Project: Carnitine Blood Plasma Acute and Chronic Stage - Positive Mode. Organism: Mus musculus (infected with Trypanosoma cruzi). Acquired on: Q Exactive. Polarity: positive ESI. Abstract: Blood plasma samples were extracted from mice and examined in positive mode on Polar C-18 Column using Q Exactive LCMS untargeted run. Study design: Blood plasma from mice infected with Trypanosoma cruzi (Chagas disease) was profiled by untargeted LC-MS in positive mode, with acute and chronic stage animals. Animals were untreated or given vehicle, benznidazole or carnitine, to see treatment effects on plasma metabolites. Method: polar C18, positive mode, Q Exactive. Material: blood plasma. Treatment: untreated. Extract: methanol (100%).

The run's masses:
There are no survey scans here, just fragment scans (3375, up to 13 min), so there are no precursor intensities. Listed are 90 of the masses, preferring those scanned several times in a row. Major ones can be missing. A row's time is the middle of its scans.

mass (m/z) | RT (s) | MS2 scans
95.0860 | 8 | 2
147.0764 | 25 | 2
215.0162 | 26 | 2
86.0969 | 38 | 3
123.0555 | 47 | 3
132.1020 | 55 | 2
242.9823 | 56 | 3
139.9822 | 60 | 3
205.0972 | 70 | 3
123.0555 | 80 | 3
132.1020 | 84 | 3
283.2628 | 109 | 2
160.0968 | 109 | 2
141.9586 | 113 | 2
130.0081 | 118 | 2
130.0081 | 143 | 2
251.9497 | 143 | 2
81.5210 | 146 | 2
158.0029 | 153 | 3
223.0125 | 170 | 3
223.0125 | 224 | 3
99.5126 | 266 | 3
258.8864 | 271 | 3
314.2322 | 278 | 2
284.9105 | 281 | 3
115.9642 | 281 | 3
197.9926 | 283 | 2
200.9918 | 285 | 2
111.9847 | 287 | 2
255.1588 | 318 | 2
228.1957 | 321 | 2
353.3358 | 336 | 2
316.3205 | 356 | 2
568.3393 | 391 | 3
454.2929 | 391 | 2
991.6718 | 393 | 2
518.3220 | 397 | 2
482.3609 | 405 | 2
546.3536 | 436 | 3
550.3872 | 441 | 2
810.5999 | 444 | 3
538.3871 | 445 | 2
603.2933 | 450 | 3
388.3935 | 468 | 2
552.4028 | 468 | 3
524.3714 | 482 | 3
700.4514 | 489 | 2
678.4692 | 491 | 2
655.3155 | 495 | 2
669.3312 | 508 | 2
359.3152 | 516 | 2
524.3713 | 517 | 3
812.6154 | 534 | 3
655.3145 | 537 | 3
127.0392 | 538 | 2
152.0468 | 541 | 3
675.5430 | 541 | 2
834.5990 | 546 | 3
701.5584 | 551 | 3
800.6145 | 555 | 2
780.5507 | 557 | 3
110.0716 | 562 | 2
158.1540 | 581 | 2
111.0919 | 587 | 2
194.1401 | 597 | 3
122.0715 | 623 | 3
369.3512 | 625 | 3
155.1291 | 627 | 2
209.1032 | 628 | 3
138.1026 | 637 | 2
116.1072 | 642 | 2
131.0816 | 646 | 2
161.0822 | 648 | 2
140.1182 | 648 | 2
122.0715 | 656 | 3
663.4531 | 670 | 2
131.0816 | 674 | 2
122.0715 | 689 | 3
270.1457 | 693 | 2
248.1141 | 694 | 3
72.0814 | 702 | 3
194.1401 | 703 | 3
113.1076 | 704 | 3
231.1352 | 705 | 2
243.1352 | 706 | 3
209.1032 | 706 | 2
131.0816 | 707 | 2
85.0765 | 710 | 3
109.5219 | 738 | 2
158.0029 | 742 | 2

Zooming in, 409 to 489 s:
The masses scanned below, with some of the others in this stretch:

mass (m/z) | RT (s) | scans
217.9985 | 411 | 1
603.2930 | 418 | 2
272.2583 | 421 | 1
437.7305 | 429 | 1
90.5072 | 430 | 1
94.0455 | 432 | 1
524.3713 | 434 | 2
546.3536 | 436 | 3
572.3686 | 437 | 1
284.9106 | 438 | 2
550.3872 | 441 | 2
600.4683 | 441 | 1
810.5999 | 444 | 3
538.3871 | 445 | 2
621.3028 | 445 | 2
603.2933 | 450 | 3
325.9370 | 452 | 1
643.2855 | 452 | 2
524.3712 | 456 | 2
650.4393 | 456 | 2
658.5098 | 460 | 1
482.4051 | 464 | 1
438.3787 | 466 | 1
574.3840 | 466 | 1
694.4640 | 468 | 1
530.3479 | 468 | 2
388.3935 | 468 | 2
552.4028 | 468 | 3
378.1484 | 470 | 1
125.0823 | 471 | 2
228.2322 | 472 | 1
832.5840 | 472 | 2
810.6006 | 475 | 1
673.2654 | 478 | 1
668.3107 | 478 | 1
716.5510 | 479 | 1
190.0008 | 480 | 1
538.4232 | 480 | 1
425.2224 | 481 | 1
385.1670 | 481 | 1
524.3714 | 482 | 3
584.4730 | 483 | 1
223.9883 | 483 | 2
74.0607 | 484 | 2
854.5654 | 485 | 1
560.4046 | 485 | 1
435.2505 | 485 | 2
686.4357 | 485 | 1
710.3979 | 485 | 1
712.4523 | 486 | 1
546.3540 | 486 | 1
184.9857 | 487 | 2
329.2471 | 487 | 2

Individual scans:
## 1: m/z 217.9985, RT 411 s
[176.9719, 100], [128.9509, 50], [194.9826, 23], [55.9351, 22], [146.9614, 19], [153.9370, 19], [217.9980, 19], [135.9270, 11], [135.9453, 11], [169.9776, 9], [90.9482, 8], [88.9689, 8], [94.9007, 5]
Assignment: Likely inorganic or metal-containing ion.

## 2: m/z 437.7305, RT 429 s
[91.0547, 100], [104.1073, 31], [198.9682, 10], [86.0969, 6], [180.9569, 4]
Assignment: By mass alone: 104.1073 C5H14NO+, 91.0547 C7H7+, 86.0969 C5H12N+. Formula: undetermined. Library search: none.

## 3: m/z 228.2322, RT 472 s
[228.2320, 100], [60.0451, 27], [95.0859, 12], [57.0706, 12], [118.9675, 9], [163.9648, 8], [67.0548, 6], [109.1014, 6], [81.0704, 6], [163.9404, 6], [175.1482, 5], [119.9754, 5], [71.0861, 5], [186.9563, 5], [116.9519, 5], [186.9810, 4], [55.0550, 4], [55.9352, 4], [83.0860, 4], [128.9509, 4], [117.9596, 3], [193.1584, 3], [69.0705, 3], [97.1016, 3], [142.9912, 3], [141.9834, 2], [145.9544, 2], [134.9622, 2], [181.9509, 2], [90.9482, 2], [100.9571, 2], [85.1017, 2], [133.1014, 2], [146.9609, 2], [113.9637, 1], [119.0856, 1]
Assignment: Assigned ions: 95.0859 C7H11+, 60.0451 C2H6NO+. C14H30NO+; most likely C14H29NO as [M+H]+. No structure assigned.
Possible structures for C14H29NO [M+H]+ (probability):
  N-dodecylacetamide, CCCCCCCCCCCCNC(C)=O: 0.47
  not listed: 0.53

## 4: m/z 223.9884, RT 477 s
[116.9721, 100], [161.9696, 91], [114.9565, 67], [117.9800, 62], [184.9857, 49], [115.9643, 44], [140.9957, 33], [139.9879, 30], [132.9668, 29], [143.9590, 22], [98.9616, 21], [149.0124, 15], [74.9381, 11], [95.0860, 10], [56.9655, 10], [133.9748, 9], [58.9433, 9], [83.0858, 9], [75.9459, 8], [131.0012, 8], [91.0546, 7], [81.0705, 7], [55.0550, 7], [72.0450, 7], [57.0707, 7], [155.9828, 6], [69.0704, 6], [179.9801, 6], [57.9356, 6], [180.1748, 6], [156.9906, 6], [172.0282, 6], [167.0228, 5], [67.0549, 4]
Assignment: Likely inorganic or metal-containing ion.

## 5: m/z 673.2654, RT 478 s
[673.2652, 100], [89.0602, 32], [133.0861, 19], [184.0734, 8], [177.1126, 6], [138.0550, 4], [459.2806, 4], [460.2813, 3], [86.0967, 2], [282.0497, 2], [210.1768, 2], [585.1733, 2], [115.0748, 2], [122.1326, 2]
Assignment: By mass alone: 138.0550 C7H8NO2+, 133.0861 C6H13O3+, 89.0602 C4H9O2+, 86.0967 C5H12N+. Formula: undetermined. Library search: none.

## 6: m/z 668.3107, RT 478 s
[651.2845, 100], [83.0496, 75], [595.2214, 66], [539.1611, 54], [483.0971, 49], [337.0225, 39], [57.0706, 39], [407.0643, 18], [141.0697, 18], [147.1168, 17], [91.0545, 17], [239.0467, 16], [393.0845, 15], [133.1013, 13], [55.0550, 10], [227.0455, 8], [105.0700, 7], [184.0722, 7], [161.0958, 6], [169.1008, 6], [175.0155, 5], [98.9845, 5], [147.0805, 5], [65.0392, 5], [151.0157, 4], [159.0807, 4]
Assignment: Mass differences fit NH3 to 651.2845. By mass alone: 147.1168 C11H15+, 141.0697 C11H9+, 91.0545 C7H7+, 83.0496 C5H7O+, 57.0706 C4H9+. Formula: undetermined. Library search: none.

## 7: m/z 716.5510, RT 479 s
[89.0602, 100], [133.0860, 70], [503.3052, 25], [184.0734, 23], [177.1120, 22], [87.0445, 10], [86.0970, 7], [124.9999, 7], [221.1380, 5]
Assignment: Peaks explained: 177.1120 C8H17O4+, 133.0860 C6H13O3+, 89.0602 C4H9O2+. C36H78NO12+; most likely C36H74O12 as [M+NH4]+. No structure assigned. Likely class: Organooxygen compounds.
Possible structures for C36H74O12 [M+NH4]+ (probability):
  CCCCCCCCCCCCCCOCCOCCOCCOCCOCCOCCOCCOCCOCCOCCOCCO: 0.46
  not listed: 0.54

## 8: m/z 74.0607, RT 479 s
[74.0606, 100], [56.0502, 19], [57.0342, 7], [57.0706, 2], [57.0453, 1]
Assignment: Mass differences fit NH3 to 57.0342, H2O to 56.0502. Best ion formula, uncertain: C3H8NO+.
Possible structures for C3H7NO [M+H]+ (probability):
  2-aminoprop-2-en-1-ol, C=C(N)CO: 0.15
  N-Methylacetamide, CNC(C)=O: 0.11
  Propanamide, CCC(N)=O: 0.09
  3-aminoprop-2-en-1-ol, NC=CCO: 0.08
  Aminoacetone, CC(=O)CN: 0.07
  not listed: 0.50

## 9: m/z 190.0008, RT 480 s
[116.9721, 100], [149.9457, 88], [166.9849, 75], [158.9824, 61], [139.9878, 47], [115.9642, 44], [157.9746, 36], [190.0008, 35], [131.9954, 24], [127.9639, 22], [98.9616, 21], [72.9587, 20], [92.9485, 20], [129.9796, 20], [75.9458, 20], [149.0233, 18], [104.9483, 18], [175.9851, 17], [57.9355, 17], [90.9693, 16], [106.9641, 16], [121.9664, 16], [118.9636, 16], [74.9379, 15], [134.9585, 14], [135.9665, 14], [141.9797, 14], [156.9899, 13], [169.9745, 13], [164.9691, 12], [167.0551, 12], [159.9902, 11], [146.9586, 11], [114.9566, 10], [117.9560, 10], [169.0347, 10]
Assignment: Likely inorganic or metal-containing ion.

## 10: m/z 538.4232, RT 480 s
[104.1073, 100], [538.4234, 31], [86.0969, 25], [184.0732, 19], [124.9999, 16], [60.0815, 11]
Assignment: C28H61NO6P+; most likely C28H60NO6P as [M+H]+. No structure assigned. Likely class: Glycerophospholipids.

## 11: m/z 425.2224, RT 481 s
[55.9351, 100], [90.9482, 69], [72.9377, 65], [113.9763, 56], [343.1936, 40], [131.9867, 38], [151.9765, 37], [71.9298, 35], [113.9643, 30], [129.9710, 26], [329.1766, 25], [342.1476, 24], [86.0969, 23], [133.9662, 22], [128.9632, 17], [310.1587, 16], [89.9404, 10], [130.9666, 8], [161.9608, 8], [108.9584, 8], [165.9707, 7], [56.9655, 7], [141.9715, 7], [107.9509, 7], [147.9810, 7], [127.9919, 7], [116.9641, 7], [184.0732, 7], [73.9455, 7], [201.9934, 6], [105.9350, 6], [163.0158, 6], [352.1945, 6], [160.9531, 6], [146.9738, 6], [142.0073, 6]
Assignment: By mass alone: 86.0969 C5H12N+. Formula: undetermined. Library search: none.

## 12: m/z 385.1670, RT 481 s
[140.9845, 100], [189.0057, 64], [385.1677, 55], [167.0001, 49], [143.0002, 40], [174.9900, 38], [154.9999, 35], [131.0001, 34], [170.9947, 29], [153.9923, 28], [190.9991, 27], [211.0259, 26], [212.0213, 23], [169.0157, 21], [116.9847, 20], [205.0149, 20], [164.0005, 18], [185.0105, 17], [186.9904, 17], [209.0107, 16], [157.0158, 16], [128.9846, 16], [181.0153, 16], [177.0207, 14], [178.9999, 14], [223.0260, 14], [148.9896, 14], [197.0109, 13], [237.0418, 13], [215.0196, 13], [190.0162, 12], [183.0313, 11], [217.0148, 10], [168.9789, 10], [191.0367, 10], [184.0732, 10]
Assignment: Reads as nickel adduct ion (NiC14H35N2O4S+).

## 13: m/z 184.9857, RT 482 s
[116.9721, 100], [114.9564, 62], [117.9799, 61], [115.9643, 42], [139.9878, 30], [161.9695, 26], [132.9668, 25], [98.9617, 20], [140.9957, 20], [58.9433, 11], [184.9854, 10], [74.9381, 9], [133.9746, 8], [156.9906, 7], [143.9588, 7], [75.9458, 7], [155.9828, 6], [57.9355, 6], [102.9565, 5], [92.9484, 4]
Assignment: Likely inorganic or metal-containing ion.

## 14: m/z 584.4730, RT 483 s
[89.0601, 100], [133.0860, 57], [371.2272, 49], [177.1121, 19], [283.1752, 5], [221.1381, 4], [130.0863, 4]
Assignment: Fragments: 371.2272 C16H35O9+, 177.1121 C8H17O4+, 133.0860 C6H13O3+, 89.0601 C4H9O2+. Tentatively CCCCCCCCCCCCCCOCCOCCOCCOCCOCCOCCOCCOCCO or a related isomer (C30H62O9, [M+NH4]+). Likely class: Organooxygen compounds.

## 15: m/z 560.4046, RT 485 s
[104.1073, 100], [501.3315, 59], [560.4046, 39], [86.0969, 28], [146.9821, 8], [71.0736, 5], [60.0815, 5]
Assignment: Elutes with scan 10, and together they fit one molecule, C28H60NO6P, as [M+H]+ there and [M+Na]+ here. Mass differences fit C3H9N to 501.3315. Fragment formulas: 501.3315 C25H51NaO6P+, 104.1073 C5H14NO+, 86.0969 C5H12N+. Likely the lipid LPC O-20:0 (C28H60NO6P, [M+Na]+).

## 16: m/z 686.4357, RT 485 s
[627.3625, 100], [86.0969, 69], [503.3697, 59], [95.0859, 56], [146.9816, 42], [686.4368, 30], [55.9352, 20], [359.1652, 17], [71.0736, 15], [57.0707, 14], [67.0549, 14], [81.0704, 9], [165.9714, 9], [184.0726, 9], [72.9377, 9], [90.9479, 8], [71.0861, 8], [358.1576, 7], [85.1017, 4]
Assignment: Mass differences fit C3H9N to 627.3625. Likely the lipid PC 26:1;O (C34H66NO9P, [M+Na]+).

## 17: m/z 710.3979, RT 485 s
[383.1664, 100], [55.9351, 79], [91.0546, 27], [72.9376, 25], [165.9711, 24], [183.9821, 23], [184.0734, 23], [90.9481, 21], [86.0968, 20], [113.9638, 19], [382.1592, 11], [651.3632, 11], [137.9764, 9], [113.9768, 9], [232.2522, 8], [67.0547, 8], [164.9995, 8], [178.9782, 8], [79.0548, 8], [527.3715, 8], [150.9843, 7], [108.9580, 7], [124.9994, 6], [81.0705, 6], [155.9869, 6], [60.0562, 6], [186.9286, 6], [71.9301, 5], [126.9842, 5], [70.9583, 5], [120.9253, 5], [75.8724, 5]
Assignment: By mass alone: 91.0546 C7H7+, 86.0968 C5H12N+, 81.0705 C6H9+, 79.0548 C6H7+, 67.0547 C5H7+. Formula: undetermined. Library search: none.

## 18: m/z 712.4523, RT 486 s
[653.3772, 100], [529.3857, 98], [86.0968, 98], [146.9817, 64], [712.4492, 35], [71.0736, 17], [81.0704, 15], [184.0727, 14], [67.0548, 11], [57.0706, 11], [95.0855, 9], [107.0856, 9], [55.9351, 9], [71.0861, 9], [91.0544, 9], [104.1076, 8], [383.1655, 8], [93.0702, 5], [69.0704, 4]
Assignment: Fragment formulas: 146.9817 C2H5NaO4P+, 86.0968 C5H12N+, 81.0704 C6H9+. Best ion formula, uncertain: C36H68NNaO9P+.

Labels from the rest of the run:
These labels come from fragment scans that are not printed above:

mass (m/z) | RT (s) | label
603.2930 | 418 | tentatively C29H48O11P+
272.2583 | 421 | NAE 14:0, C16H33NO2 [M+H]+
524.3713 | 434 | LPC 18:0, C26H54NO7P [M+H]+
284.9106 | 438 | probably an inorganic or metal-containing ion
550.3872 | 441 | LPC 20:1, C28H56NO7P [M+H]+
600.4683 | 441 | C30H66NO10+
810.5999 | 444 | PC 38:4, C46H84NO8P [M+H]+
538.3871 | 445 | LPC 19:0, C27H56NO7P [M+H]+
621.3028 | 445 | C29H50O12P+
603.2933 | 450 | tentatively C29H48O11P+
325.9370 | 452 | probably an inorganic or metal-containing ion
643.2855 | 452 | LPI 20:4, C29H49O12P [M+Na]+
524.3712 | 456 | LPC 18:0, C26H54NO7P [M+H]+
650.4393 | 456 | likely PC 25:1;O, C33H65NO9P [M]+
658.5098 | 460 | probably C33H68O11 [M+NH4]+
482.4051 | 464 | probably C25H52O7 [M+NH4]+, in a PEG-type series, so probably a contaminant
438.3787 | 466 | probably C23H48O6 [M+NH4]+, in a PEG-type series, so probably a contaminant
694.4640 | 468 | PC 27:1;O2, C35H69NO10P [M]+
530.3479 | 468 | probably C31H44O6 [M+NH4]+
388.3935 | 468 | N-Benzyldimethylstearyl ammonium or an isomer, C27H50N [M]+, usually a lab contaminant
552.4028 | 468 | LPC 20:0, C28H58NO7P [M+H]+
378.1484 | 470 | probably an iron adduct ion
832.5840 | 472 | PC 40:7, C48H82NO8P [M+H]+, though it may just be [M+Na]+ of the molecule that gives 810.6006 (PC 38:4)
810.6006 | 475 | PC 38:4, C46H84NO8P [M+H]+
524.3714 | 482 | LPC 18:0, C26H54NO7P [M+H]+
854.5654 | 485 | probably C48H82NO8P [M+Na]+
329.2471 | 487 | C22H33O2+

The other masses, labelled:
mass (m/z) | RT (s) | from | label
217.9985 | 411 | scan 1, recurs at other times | probably an inorganic or metal-containing ion (perhaps background, or a peak's tail)
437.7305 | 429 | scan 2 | unknown
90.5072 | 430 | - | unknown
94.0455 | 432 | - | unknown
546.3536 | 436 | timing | probably [M+Na]+ of the molecule that gives 524.3713 (LPC 18:0)
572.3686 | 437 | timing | probably [M+Na]+ of the molecule that gives 550.3872 (LPC 20:1)
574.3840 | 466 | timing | probably [M+Na]+ of the molecule that gives 552.4028 (LPC 20:0)
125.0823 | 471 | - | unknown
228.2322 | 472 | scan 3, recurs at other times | probably C14H29NO [M+H]+ (perhaps background, or a peak's tail)
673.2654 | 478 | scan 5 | unknown
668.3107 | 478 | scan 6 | unknown
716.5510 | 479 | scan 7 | probably C36H74O12 [M+NH4]+
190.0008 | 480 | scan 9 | probably an inorganic or metal-containing ion
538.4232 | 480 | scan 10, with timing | probably [M+H]+ of the molecule that gives 560.4046 (likely LPC O-20:0)
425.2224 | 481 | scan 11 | unknown
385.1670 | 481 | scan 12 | probably a nickel adduct ion
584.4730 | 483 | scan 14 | tentatively CCCCCCCCCCCCCCOCCOCCOCCOCCOCCOCCOCCOCCO or an isomer, C30H62O9 [M+NH4]+, usually a lab contaminant
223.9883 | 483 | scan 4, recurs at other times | probably an inorganic or metal-containing ion (perhaps background, or a peak's tail)
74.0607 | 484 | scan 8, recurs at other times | tentatively C3H8NO+ (perhaps background, or a peak's tail)
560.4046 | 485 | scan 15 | likely LPC O-20:0, C28H60NO6P [M+Na]+
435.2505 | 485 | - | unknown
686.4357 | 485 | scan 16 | likely PC 26:1;O, C34H66NO9P [M+Na]+
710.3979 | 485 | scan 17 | unknown
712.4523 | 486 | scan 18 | tentatively C36H68NNaO9P+
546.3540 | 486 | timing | probably [M+Na]+ of the molecule that gives 524.3714 (LPC 18:0)
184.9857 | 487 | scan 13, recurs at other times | probably an inorganic or metal-containing ion (perhaps background, or a peak's tail)

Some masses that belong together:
- At 434 s, 2 masses probably come from one molecule, LPC 18:0 (C26H54NO7P): 524.3713 [M+H]+ and 546.3536 [M+Na]+.
- At 441 s, 2 masses probably come from one molecule, LPC 20:1 (C28H56NO7P): 550.3872 [M+H]+ and 572.3686 [M+Na]+.
- At 468 s, 2 masses probably come from one molecule, LPC 20:0 (C28H58NO7P): 552.4028 [M+H]+ and 574.3840 [M+Na]+.
- At 482 s, 2 masses probably come from one molecule, LPC 18:0 (C26H54NO7P): 524.3714 [M+H]+ and 546.3540 [M+Na]+.
- At 485 s, 2 masses probably come from one molecule, likely LPC O-20:0 (C28H60NO6P): 560.4046 [M+Na]+ and 538.4232 [M+H]+.